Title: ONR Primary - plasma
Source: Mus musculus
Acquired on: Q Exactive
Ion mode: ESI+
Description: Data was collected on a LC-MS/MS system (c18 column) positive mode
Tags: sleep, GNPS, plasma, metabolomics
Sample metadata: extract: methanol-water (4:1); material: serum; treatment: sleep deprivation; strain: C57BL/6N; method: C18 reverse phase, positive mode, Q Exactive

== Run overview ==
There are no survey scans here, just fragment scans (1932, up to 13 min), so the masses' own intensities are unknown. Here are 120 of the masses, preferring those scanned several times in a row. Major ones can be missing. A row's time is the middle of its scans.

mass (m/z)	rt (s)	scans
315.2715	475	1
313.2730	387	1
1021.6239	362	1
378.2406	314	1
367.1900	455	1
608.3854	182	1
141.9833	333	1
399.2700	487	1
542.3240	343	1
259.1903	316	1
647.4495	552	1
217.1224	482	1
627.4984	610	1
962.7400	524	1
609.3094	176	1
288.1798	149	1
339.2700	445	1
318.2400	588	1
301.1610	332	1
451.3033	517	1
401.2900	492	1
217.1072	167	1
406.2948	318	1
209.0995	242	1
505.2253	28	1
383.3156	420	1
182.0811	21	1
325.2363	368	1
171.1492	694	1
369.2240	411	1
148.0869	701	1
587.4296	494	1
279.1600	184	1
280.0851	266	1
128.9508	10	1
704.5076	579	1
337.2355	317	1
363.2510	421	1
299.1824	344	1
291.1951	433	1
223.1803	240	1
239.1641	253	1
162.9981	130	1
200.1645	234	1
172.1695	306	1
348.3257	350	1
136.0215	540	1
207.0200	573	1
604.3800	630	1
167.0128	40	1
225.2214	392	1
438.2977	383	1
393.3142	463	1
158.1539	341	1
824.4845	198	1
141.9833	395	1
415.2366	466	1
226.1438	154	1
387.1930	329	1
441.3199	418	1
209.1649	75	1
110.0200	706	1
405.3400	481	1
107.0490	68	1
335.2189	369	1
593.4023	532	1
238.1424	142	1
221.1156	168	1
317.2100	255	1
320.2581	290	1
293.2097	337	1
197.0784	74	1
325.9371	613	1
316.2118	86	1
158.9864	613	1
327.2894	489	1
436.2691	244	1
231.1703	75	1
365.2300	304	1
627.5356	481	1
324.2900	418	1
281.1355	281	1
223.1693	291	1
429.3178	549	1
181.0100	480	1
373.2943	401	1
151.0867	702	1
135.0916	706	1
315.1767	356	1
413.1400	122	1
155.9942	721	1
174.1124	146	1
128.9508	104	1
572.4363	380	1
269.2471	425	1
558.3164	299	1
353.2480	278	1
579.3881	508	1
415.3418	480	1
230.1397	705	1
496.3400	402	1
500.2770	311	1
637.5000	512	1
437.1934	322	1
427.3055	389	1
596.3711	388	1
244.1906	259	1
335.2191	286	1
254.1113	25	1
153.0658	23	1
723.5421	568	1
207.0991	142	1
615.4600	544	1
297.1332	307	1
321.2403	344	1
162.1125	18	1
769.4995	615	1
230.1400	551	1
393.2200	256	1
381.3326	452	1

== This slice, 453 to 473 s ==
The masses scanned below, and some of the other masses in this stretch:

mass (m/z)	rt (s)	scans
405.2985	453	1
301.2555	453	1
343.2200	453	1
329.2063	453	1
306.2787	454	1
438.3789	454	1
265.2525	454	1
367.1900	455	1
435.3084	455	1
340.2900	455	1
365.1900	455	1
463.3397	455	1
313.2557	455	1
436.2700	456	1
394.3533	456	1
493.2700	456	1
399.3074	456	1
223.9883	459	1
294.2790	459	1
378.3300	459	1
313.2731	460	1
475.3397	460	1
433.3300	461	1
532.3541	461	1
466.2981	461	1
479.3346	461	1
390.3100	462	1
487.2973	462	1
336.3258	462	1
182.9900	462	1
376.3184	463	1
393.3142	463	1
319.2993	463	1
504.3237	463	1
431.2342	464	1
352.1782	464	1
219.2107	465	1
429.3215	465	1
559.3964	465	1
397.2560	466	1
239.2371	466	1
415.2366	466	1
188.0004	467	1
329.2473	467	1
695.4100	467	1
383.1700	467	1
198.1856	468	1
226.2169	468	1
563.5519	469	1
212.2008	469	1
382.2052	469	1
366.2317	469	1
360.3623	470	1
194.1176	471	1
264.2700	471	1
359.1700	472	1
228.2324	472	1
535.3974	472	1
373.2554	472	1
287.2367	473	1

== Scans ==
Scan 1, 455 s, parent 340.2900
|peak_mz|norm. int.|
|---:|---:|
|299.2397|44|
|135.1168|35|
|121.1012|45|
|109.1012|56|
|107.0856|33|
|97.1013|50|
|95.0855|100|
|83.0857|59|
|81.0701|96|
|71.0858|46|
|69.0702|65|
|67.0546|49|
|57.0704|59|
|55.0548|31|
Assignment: Low-mass fragments fit 135.1168 C10H15+, 121.1012 C9H13+, 109.1012 C8H13+, 107.0856 C8H11+, 97.1013 C7H13+, 95.0855 C7H11+, 83.0857 C6H11+, 81.0701 C6H9+, 71.0858 C5H11+, 69.0702 C5H9+, 67.0546 C5H7+, 57.0704 C4H9+, 55.0548 C4H7+.

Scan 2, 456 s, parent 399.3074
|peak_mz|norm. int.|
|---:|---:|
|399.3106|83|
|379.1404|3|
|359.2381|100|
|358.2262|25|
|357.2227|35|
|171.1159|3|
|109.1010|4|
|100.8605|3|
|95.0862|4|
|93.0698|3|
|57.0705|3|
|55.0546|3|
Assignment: The ion is C21H44NaO5+. This ion alone may not settle the call. Some main peaks are unassigned, so the spectrum may be mixed.

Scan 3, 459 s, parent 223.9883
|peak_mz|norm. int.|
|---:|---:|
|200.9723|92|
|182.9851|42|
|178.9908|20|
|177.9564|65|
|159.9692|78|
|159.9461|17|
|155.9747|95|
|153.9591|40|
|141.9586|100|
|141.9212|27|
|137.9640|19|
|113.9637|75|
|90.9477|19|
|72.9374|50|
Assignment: Likely inorganic or metal-containing ion.

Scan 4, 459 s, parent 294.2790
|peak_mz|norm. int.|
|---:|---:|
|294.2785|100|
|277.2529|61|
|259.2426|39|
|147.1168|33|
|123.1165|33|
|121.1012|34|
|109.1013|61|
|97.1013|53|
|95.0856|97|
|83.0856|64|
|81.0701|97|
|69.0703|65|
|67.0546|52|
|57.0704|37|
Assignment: Best ion formula, uncertain: C19H36NO+. This ion alone may not settle the call.
Fragment ions:
57.0704 C4H9+
67.0546 C5H7+
69.0703 C5H9+
81.0701 C6H9+
83.0856 C6H11+
95.0856 C7H11+
97.1013 C7H13+
109.1013 C8H13+
121.1012 C9H13+
123.1165 C9H15+
147.1168 C11H15+
259.2426 C19H31+ loss of H2O + NH3
277.2529 C19H33O+ loss of NH3
294.2785 C19H36NO+ (precursor)

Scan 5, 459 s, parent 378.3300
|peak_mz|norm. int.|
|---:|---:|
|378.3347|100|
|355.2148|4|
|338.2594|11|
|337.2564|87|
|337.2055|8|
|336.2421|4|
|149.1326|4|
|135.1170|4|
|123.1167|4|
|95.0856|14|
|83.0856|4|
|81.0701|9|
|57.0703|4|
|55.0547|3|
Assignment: Low-mass fragments fit 95.0856 C7H11+, 81.0701 C6H9+.

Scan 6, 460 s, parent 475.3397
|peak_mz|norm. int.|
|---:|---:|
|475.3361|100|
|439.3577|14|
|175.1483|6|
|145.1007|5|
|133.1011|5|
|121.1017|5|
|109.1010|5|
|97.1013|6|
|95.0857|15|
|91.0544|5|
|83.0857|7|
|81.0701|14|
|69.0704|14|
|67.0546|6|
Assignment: Low-mass fragments fit 145.1007 C11H13+, 133.1011 C10H13+, 121.1017 C9H13+, 109.1010 C8H13+, 97.1013 C7H13+, 95.0857 C7H11+, 91.0544 C7H7+, 83.0857 C6H11+, 81.0701 C6H9+, 69.0704 C5H9+, 67.0546 C5H7+. Often a marker: 91.0544 (benzyl or tropylium); isomers are possible.

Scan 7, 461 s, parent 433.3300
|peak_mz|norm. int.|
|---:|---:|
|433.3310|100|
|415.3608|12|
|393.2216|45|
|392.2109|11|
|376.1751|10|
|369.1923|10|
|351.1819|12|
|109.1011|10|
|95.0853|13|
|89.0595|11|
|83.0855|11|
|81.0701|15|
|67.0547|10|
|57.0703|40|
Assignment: Best ion formula, uncertain: C25H46NaO4+. This ion alone may not settle the call.

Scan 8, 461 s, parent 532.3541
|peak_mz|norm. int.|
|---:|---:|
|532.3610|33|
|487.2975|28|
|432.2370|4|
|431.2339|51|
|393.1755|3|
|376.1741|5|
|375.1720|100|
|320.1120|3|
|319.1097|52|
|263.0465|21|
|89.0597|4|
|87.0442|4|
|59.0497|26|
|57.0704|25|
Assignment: Losses from the precursor: C2H7N to 487.2975. Formula candidates: C31H51NO4P+, score 0.73. The first would be C31H50NO4P as [M+H]+. Assuming C31H51NO4P+: fragment formulas: 487.2975 C29H44O4P+, 431.2339 C25H36O4P+, 375.1720 C21H28O4P+, 319.1097 C17H20O4P+, 263.0465 C13H12O4P+, 59.0497 C3H7O+, 57.0704 C4H9+.

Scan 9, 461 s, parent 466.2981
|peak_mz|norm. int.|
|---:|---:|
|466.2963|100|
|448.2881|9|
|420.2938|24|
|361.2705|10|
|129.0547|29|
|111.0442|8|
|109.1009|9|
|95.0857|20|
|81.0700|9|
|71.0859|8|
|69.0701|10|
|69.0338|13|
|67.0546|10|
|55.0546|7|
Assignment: Losses from the precursor: H2O to 448.2881, CH2O2 to 420.2938. Formula candidates: C26H44NO4S+, score 0.89. Assuming C26H44NO4S+: fragments: 448.2881 C26H42NO3S+, 420.2938 C25H42NO2S+, 129.0547 C6H9O3+, 111.0442 C6H7O2+, 109.1009 C8H13+, 95.0857 C7H11+, 81.0700 C6H9+, 71.0859 C5H11+, 69.0701 C5H9+, 69.0338 C4H5O+, 67.0546 C5H7+, 55.0546 C4H7+.

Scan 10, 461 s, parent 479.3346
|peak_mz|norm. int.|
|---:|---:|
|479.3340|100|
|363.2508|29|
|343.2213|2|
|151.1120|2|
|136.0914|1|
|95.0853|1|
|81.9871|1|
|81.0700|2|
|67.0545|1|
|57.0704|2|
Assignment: Best ion formula, uncertain: C26H48NaO6+.
Fragment ions:
57.0704 C4H9+
67.0545 C5H7+
81.0700 C6H9+
95.0853 C7H11+
151.1120 C10H15O+
363.2508 C20H36NaO4+
479.3340 C26H48NaO6+ (precursor)

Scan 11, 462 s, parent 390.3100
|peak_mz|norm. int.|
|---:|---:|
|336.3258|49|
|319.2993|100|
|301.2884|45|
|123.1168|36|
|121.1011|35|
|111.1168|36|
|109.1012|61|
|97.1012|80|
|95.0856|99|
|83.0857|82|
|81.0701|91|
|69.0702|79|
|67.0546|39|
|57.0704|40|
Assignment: Low-mass fragments fit 123.1168 C9H15+, 121.1011 C9H13+, 111.1168 C8H15+, 109.1012 C8H13+, 97.1012 C7H13+, 95.0856 C7H11+, 83.0857 C6H11+, 81.0701 C6H9+, 69.0702 C5H9+, 67.0546 C5H7+, 57.0704 C4H9+.

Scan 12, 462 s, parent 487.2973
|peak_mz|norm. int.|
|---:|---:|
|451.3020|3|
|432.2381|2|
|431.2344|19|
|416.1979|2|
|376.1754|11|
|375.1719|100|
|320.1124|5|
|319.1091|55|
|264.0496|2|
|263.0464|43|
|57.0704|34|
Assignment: Tentatively CC(C)(C)c1cc2c(c(C(C)(C)C)c1)OP(=O)(O)Oc1c(cc(C(C)(C)C)cc1C(C)(C)C)C2 (C29H43O4P, [M+H]+). Likely class: Organic phosphoric acids and derivatives.
Structure candidates for C29H43O4P [M+H]+, most likely first:
CC(C)(C)c1cc2c(c(C(C)(C)C)c1)OP(=O)(O)Oc1c(cc(C(C)(C)C)cc1C(C)(C)C)C2 (53%)
CC(C)(C)c1ccc2c(C(C)(C)C)c1Cc1c(C(C)(C)C)ccc(c1C(C)(C)C)OP(=O)(O)O2 (4%)
COP1(=O)Oc2c(cc(C(C)(C)C)cc2C(C)(C)C)-c2cc(C(C)(C)C)cc(C(C)(C)C)c2O1 (4%)
CC(C)(C)c1cc2c(c(C(C)(C)C)c1)Cc1c(cc(C(C)(C)C)cc1C(C)(C)C)OP(=O)(O)O2 (4%)
other (35%)
Fragment ions:
57.0704 C4H9+
263.0464 C13H12O4P+
319.1091 C17H20O4P+
375.1719 C21H28O4P+
431.2344 C25H36O4P+ loss of C4H8

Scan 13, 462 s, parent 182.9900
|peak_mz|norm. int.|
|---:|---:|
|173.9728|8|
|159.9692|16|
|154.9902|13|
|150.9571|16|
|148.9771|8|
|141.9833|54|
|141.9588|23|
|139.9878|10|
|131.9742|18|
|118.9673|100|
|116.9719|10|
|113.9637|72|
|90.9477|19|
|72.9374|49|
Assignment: Likely inorganic or metal-containing ion.

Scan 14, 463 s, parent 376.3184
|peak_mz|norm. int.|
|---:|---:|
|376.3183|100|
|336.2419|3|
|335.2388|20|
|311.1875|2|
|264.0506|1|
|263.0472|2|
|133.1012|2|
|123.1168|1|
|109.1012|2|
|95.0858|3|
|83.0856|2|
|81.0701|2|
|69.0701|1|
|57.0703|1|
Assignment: The ion is C22H43NNaO2+. This ion alone may not settle the call.

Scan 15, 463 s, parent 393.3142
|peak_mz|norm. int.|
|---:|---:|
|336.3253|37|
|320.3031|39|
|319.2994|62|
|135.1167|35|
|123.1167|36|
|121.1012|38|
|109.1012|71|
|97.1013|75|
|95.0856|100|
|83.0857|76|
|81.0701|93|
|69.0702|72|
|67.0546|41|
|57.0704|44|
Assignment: Low-mass fragments fit 135.1167 C10H15+, 123.1167 C9H15+, 121.1012 C9H13+, 109.1012 C8H13+, 97.1013 C7H13+, 95.0856 C7H11+, 83.0857 C6H11+, 81.0701 C6H9+, 69.0702 C5H9+, 67.0546 C5H7+, 57.0704 C4H9+.

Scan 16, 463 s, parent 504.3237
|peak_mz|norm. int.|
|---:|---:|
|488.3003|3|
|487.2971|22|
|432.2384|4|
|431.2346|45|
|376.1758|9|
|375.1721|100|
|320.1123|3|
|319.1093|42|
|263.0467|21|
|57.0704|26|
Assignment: Comes out with scan 12, and together they fit one molecule, C29H43O4P, as [M+H]+ there and [M+NH4]+ here. Tentatively CC(C)(C)c1cc2c(c(C(C)(C)C)c1)OP(=O)(O)Oc1c(cc(C(C)(C)C)cc1C(C)(C)C)C2 (C29H43O4P, [M+NH4]+).
Structure candidates for C29H43O4P [M+NH4]+, most likely first:
CC(C)(C)c1cc2c(c(C(C)(C)C)c1)OP(=O)(O)Oc1c(cc(C(C)(C)C)cc1C(C)(C)C)C2 (62%)
other (38%)
Fragment ions:
57.0704 C4H9+
263.0467 C13H12O4P+
319.1093 C17H20O4P+
375.1721 C21H28O4P+
431.2346 C25H36O4P+ loss of C4H11N
487.2971 C29H44O4P+ loss of NH3

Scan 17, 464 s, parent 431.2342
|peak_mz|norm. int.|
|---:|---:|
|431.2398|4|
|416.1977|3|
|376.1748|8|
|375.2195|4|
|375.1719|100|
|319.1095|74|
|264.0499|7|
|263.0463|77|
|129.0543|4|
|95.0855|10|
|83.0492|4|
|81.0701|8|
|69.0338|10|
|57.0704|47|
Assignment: Likely formula C25H35O4P ([M+H]+, ion C25H36O4P+).
Fragment ions:
57.0704 C4H9+
69.0338 C4H5O+
81.0701 C6H9+
83.0492 C5H7O+
95.0855 C7H11+
263.0463 C13H12O4P+
319.1095 C17H20O4P+
375.1719 C21H28O4P+ loss of C4H8
431.2398 C25H36O4P+ (precursor)

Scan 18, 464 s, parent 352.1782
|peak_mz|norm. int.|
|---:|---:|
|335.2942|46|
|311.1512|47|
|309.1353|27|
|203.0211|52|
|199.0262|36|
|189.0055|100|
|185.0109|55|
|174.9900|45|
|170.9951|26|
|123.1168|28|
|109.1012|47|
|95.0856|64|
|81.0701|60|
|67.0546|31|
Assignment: Low-mass fragments fit 123.1168 C9H15+, 109.1012 C8H13+, 95.0856 C7H11+, 81.0701 C6H9+, 67.0546 C5H7+.

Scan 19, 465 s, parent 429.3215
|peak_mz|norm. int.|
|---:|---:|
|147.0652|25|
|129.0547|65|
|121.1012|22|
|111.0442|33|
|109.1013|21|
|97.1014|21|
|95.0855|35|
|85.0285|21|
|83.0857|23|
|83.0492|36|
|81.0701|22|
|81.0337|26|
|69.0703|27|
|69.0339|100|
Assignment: [M+H]+ of C24H44O6; a weak lead is Sorbitan monooleate, CCCCCCCCC=CCCCCCCCC(=O)OCC(O)C1OCC(O)C1O or something close to it. Likely class: Fatty Acyls.
Structure candidates for C24H44O6 [M+H]+, most likely first:
Sorbitan monooleate, CCCCCCCCC=CCCCCCCCC(=O)OCC(O)C1OCC(O)C1O (50%)
CCCCCCCCC=CCCCCCCCC(=O)OC(CO)C1OCC(O)C1O (5%)
other (45%)
Fragment ions:
69.0339 C4H5O+
69.0703 C5H9+
81.0337 C5H5O+
81.0701 C6H9+
83.0492 C5H7O+
83.0857 C6H11+
85.0285 C4H5O2+
95.0855 C7H11+
97.1014 C7H13+
109.1013 C8H13+
111.0442 C6H7O2+
121.1012 C9H13+
129.0547 C6H9O3+
147.0652 C6H11O4+

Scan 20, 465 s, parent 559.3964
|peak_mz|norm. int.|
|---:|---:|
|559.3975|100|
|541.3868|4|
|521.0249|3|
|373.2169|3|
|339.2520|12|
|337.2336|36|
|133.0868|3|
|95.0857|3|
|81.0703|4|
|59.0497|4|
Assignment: Losses from the precursor: H2O to 541.3868. Low-mass fragments fit 95.0857 C7H11+, 81.0703 C6H9+, 59.0497 C3H7O+. Formula candidates: C29H55N2O8+, score 0.38.

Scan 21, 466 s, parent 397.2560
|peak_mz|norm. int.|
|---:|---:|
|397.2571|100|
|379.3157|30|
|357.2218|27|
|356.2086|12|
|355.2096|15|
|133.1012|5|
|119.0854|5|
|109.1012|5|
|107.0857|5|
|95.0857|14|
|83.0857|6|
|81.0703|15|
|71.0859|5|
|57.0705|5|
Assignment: Losses from the precursor: C3H6 to 355.2096. Low-mass fragments fit 133.1012 C10H13+, 119.0854 C9H11+, 109.1012 C8H13+, 107.0857 C8H11+, 95.0857 C7H11+, 83.0857 C6H11+, 81.0703 C6H9+, 71.0859 C5H11+, 57.0705 C4H9+.

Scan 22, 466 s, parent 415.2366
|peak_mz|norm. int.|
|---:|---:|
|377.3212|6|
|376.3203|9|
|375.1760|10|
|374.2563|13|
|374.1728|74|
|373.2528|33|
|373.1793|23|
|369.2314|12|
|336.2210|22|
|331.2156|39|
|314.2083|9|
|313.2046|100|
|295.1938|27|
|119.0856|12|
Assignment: Losses from the precursor: CH2O2 to 369.2314. Low-mass fragments fit 119.0856 C9H11+.

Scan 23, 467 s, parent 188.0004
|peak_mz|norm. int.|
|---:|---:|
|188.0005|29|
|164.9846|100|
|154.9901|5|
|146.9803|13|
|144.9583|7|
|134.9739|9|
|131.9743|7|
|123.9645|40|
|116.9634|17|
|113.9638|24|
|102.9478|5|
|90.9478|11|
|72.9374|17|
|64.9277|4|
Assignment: Likely inorganic or metal-containing ion.

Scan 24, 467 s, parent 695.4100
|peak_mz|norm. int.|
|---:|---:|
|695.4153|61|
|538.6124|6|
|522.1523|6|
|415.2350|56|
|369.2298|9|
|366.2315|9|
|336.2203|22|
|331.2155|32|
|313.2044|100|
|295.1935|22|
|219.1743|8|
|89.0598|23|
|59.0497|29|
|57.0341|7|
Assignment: Best ion formula, uncertain: C39H60NaO9+. This ion alone may not settle the call. Some main peaks are unassigned, so the spectrum may be mixed.

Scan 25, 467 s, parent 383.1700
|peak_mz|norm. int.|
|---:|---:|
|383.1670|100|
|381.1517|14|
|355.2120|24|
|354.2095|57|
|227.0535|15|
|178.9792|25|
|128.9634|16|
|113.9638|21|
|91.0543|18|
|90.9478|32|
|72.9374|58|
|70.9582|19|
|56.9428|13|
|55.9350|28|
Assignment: Reads as iron adduct ion (FeC13H33N3O6+). A better scan would help confirm this.

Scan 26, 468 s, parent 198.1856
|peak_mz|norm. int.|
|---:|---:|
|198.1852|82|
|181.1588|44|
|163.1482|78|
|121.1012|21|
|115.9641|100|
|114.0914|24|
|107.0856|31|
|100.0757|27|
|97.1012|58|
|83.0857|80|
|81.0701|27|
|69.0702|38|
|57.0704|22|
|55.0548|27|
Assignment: The ion is C12H24NO+. Likely class: Fatty Acyls.
Structure candidates for C12H25NO2 [M+H-H2O]+, most likely first:
3-hydroxydodecanamide, CCCCCCCCCC(O)CC(N)=O (7%)
CCCCCCC(O)CCCCC(N)=O (in silico) (3%)
other (90%)
Fragment ions:
55.0548 C4H7+
57.0704 C4H9+
69.0702 C5H9+
81.0701 C6H9+
83.0857 C6H11+
97.1012 C7H13+
100.0757 C5H10NO+ loss of C7H14
107.0856 C8H11+
114.0914 C6H12NO+ loss of C6H12
121.1012 C9H13+
163.1482 C12H19+ loss of H2O + NH3
181.1588 C12H21O+ loss of NH3
198.1852 C12H24NO+ (precursor)

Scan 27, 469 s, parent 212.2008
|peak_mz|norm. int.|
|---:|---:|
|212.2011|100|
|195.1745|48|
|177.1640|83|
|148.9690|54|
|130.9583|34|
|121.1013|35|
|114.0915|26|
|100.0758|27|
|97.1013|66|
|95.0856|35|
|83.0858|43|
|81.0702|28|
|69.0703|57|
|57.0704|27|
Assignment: The ion is C13H26NO+. A better scan would help confirm this.
Fragment ions:
57.0704 C4H9+
69.0703 C5H9+
81.0702 C6H9+
83.0858 C6H11+
95.0856 C7H11+
97.1013 C7H13+
100.0758 C5H10NO+
114.0915 C6H12NO+ loss of C7H14
177.1640 C13H21+ loss of H2O + NH3
195.1745 C13H23O+ loss of NH3
212.2011 C13H26NO+ (precursor)

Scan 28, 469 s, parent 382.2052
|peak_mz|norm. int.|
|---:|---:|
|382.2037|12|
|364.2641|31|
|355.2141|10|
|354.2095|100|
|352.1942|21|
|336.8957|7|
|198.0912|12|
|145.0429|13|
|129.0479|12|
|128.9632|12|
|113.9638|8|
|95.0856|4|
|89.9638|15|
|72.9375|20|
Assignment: Losses from the precursor: CO to 354.2095, CH2O to 352.1942.

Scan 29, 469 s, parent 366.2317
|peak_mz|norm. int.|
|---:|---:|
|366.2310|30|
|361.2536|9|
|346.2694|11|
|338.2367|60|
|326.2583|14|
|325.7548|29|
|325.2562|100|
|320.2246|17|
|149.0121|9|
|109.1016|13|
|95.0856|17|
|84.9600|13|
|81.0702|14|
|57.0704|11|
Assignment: Losses from the precursor: CO to 338.2367. Low-mass fragments fit 109.1016 C8H13+, 95.0856 C7H11+, 81.0702 C6H9+, 57.0704 C4H9+.

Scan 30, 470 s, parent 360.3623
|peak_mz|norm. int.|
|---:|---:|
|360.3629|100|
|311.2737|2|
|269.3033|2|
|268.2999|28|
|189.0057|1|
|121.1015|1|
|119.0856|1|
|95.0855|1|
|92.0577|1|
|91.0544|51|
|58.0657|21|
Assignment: The ion is C25H46N+. Likely class: Benzene and substituted derivatives.
Fragment ions:
58.0657 C3H8N+
91.0544 C7H7+
268.2999 C18H38N+ loss of C7H8
360.3629 C25H46N+ (precursor)

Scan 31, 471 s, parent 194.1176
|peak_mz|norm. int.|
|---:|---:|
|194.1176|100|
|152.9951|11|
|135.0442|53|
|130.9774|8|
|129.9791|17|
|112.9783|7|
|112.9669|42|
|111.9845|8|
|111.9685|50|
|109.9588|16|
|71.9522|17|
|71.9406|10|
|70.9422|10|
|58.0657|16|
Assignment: The ion is C11H16NO2+. A better scan would help confirm this.

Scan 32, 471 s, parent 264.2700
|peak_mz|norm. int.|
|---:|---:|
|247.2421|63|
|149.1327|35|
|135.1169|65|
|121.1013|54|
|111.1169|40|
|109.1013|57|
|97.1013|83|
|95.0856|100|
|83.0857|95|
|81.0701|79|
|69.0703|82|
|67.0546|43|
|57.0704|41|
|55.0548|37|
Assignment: Probably FA 18:1 amide, C18H35NO, as [M+H-H2O]+.
Fragment ions:
55.0548 C4H7+
57.0704 C4H9+
67.0546 C5H7+
69.0703 C5H9+
81.0701 C6H9+
83.0857 C6H11+
95.0856 C7H11+
97.1013 C7H13+
109.1013 C8H13+
111.1169 C8H15+
121.1013 C9H13+
135.1169 C10H15+
149.1327 C11H17+
247.2421 C18H31+ loss of NH3

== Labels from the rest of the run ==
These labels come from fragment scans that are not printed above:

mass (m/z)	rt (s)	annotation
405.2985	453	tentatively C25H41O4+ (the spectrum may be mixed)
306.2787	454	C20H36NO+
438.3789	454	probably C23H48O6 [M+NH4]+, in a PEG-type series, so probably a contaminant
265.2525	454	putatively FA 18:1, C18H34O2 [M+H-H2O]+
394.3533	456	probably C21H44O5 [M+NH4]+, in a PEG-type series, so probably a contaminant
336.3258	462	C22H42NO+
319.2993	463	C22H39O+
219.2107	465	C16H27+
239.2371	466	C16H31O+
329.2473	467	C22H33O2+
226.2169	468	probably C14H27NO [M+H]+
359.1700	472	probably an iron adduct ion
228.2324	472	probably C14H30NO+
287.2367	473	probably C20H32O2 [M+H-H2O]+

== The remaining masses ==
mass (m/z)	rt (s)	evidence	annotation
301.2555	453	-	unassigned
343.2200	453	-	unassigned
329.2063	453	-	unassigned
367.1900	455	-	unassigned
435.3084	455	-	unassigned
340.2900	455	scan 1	unassigned
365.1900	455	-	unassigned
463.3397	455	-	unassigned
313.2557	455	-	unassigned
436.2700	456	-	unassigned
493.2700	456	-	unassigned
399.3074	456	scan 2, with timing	probably [M+Na]+ of the molecule that gives 394.3533 (C21H44O5), in a PEG-type series, so probably a contaminant
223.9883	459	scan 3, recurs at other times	probably an inorganic or metal-containing ion (perhaps background, or a peak's tail)
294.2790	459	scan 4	tentatively C19H36NO+
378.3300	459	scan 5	unassigned
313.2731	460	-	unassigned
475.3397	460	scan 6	unassigned
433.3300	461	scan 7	tentatively C25H46NaO4+
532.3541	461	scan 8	unassigned
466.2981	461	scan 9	unassigned
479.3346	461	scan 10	tentatively C26H48NaO6+
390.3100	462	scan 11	unassigned
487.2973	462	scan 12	tentatively CC(C)(C)c1cc2c(c(C(C)(C)C)c1)OP(=O)(O)Oc1c(cc(C(C)(C)C)cc1C(C)(C)C)C2, C29H43O4P [M+H]+, usually a lab contaminant
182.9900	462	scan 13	probably an inorganic or metal-containing ion
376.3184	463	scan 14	probably C22H43NNaO2+
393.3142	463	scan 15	unassigned
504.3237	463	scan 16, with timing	probably [M+NH4]+ of the molecule that gives 487.2973 (C29H43O4P), usually a lab contaminant
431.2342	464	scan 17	probably C25H35O4P [M+H]+
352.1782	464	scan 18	unassigned
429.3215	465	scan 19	tentatively Sorbitan monooleate or an isomer, C24H44O6 [M+H]+, usually a lab contaminant
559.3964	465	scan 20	unassigned
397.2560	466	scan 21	unassigned
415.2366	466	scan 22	unassigned
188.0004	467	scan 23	probably an inorganic or metal-containing ion
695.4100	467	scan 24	tentatively C39H60NaO9+ (the spectrum may be mixed)
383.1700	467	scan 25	probably an iron adduct ion
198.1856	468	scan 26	C12H24NO+
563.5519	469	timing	probably [2M+H]+ of the molecule that gives 264.2700 (likely FA 18:1 amide), usually a lab contaminant
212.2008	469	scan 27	probably C13H26NO+
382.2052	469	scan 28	unassigned
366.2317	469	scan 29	unassigned
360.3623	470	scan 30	C25H46N+
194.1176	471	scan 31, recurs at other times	probably C11H16NO2+ (perhaps background, or a peak's tail)
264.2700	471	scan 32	likely FA 18:1 amide, C18H35NO [M+H-H2O]+, usually a lab contaminant
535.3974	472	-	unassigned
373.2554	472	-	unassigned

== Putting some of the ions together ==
- At 456 s, 2 masses probably come from one molecule, C21H44O5, in a PEG-type series, so probably a contaminant: 394.3533 [M+NH4]+ and 399.3074 [M+Na]+.
- At 462 s, 2 masses probably come from one molecule, tentatively CC(C)(C)c1cc2c(c(C(C)(C)C)c1)OP(=O)(O)Oc1c(cc(C(C)(C)C)cc1C(C)(C)C)C2 (C29H43O4P), usually a lab contaminant: 487.2973 [M+H]+ and 504.3237 [M+NH4]+.
- At 471 s, 2 masses probably come from one molecule, likely FA 18:1 amide (C18H35NO), usually a lab contaminant: 264.2700 [M+H-H2O]+ and 563.5519 [2M+H]+.